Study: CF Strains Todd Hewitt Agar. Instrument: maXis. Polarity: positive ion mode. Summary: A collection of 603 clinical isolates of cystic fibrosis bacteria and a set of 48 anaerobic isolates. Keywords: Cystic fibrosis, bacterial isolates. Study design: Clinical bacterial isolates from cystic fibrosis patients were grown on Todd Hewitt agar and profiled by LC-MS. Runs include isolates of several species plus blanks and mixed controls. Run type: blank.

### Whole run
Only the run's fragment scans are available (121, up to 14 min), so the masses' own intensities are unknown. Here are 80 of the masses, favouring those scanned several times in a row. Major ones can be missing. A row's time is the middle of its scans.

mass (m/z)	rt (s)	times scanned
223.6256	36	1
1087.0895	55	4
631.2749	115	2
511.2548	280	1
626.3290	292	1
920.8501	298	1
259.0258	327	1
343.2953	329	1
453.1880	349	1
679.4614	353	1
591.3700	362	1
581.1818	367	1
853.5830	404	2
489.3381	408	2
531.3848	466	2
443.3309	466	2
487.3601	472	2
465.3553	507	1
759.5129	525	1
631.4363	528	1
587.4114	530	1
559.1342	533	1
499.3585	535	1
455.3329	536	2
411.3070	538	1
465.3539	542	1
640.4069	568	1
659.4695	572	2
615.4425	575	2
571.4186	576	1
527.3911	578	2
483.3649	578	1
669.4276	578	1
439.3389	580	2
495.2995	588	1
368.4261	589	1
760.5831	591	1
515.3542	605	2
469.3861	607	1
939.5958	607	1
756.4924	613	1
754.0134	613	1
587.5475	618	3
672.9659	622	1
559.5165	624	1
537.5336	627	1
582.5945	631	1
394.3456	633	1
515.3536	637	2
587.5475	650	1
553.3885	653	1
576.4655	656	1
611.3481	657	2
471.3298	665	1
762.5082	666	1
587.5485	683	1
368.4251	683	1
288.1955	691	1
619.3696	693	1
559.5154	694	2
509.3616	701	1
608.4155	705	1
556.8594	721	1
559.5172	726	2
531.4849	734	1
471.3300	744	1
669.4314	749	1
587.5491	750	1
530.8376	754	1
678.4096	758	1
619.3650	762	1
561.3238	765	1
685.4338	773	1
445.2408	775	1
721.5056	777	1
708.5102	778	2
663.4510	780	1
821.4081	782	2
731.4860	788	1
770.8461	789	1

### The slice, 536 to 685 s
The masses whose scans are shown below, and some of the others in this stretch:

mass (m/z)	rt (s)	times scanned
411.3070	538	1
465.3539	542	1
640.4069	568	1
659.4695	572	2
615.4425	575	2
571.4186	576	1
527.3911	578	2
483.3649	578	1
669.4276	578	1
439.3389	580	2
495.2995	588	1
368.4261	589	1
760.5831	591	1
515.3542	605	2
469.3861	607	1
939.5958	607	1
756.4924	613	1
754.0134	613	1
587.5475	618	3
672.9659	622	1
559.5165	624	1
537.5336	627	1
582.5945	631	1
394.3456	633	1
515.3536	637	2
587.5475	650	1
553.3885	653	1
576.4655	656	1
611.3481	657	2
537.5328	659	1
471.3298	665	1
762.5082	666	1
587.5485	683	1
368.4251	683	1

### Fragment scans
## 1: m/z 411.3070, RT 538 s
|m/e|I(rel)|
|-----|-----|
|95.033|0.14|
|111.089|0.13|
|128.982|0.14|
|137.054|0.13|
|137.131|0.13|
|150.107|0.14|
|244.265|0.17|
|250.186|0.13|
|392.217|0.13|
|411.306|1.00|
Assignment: Tentative composition C22H44NaO5+. Another ion of the same compound would help confirm this.

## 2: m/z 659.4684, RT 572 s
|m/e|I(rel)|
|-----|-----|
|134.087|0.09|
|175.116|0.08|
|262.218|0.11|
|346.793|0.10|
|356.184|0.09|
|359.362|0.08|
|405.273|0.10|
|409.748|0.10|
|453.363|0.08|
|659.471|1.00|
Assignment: Tentative composition C34H68NaO10+. Another ion of the same compound would help confirm this.

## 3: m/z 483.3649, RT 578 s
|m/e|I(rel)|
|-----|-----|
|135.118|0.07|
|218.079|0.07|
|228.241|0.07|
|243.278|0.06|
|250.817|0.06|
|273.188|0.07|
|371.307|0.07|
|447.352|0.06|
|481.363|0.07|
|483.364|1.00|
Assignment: Tentative composition C26H52NaO6+. Another ion of the same compound would help confirm this.

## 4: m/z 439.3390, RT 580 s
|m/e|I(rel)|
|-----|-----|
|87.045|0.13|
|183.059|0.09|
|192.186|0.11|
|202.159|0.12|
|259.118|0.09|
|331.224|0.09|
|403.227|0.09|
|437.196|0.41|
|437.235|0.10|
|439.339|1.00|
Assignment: Tentative composition C24H48NaO5+. Another ion of the same compound would help confirm this.

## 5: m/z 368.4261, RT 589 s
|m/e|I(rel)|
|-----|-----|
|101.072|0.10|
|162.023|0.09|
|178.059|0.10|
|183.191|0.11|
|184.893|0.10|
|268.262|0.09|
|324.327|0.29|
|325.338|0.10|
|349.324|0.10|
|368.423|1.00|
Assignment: Tentative composition C25H54N+. This scan alone may not settle the call.

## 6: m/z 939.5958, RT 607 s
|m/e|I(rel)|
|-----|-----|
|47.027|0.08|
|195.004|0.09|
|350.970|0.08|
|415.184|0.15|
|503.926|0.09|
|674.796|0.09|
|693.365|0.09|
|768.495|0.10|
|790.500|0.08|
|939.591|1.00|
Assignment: Tentative composition C56H84NaO10+. Another ion of the same compound would help confirm this.

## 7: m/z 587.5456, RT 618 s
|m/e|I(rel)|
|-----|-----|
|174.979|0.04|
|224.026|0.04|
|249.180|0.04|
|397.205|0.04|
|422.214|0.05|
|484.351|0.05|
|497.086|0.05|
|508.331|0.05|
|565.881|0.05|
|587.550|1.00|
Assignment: Tentative composition C36H72N2NaO2+. Another ion of the same compound would help confirm this.

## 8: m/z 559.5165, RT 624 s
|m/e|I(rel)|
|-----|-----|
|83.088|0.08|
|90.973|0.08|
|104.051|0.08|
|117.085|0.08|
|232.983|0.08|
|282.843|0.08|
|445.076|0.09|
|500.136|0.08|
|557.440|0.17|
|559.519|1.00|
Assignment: Tentative composition C34H68N2NaO2+. Another ion of the same compound would help confirm this.

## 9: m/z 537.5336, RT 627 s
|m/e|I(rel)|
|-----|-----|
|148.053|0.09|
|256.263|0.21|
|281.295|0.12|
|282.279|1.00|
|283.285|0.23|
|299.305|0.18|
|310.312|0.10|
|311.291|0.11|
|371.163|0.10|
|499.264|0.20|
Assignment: Tentative composition C34H69N2O2+.
Ranked candidates for C34H68N2O2 [M+H]+: 22% N-[2-(hexadecanoylamino)ethyl]hexadecanamide, CCCCCCCCCCCCCCCC(=O)NCCNC(=O)CCCCCCCCCCCCCCC; 5% 2-hexyl-N-[2-(2-hexyldecanoylamino)ethyl]decanamide, CCCCCCCCC(CCCCCC)C(=O)NCCNC(=O)C(CCCCCC)CCCCCCCC; 73% none of these
Assigned peaks: 256.263: C16H34NO+; 281.295: C18H37N2+; 282.279: C18H36NO+; 299.305: C18H39N2O+

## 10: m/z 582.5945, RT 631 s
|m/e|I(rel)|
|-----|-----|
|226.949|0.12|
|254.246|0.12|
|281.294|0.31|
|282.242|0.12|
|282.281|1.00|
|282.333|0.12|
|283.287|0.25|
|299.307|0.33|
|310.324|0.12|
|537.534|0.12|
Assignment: Tentative composition C36H76N3O2+. Another ion of the same compound would help confirm this.
Assigned peaks: 254.246: C16H32NO+; 281.294: C18H37N2+; 282.242: C17H32NO2+; 282.281: C18H36NO+; 299.307: C18H39N2O+; 537.534: C34H69N2O2+

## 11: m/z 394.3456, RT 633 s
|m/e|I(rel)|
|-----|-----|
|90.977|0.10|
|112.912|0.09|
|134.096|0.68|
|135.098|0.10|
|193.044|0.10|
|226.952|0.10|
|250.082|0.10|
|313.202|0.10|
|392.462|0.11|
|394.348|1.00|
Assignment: [M+H]+ of C28H43N; probably DODPA, CC(C)(C)CC(C)(C)c1ccc(Nc2ccc(C(C)(C)CC(C)(C)C)cc2)cc1 or a near isomer.

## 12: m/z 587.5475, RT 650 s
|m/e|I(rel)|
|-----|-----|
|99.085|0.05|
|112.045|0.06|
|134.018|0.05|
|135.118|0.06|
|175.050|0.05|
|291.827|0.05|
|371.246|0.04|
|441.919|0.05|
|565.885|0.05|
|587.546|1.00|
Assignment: Tentative composition C36H72N2NaO2+. Another ion of the same compound would help confirm this.

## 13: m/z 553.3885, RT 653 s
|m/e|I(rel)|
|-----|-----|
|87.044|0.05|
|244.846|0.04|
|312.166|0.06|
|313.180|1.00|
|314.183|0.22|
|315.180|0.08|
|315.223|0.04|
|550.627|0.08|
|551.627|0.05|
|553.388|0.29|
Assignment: [M+Na]+ of C33H54O5; a weak lead is vitamin e succinate, Cc1c(C)c2c(c(C)c1OC(=O)CCC(=O)O)CCC(C)(CCCC(C)CCCC(C)CCCC(C)C)O2 or something close to it. This scan alone may not settle the call.
Assigned peaks: 87.044: C4H7O2+; 313.180: C20H25O3+; 553.388: C33H54NaO5+ precursor

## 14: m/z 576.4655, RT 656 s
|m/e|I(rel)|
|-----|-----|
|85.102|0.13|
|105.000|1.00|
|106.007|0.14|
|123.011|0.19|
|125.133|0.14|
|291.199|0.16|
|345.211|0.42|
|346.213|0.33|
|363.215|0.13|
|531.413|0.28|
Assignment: Tentative composition C32H66NO5S+.
Assigned peaks: 85.102: C6H13+; 105.000: C3H5O2S+; 123.011: C3H7O3S+; 125.133: C9H17+; 291.199: C15H31O3S+

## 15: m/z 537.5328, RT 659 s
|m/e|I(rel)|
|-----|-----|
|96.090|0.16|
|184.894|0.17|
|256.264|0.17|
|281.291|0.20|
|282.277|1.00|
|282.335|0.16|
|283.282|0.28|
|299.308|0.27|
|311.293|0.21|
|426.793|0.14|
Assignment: Tentative composition C34H69N2O2+. This scan alone may not settle the call. Much of the strong signal is not assigned to this ion.

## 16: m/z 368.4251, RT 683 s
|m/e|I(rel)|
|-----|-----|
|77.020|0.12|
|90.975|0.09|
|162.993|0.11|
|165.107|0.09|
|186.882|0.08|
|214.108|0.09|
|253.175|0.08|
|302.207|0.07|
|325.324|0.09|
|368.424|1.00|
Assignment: Tentative composition C25H54N+. This scan alone may not settle the call.

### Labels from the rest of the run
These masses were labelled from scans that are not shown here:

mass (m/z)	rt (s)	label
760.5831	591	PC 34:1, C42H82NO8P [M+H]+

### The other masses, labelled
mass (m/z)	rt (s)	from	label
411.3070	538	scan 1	tentatively C22H44NaO5+
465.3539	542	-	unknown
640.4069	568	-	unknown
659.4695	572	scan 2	tentatively C34H68NaO10+, in a PEG-type series, so probably a contaminant
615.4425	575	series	likely a PEG-type polymer or detergent, in a series 44.026 Da apart in neutral mass
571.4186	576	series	likely a PEG-type polymer or detergent, in a series 44.026 Da apart in neutral mass
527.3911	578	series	likely a PEG-type polymer or detergent, in a series 44.026 Da apart in neutral mass
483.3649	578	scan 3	tentatively C26H52NaO6+, in a PEG-type series, so probably a contaminant
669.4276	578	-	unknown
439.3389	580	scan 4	tentatively C24H48NaO5+, in a PEG-type series, so probably a contaminant
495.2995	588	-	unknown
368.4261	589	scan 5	tentatively C25H54N+
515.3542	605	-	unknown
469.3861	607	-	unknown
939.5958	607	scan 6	tentatively C56H84NaO10+
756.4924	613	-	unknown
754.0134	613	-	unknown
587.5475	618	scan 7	tentatively C36H72N2NaO2+
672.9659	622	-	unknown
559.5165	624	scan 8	tentatively C34H68N2NaO2+
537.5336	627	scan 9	tentatively C34H69N2O2+
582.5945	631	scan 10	tentatively C36H76N3O2+
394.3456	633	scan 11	likely DODPA or an isomer, C28H43N [M+H]+, usually a lab contaminant
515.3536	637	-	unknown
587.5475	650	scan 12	tentatively C36H72N2NaO2+
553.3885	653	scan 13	tentatively vitamin e succinate or an isomer, C33H54O5 [M+Na]+
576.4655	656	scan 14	tentatively C32H66NO5S+
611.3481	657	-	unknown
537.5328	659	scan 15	tentatively C34H69N2O2+ (the spectrum may be mixed)
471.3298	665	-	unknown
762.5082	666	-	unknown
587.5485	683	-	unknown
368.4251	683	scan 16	tentatively C25H54N+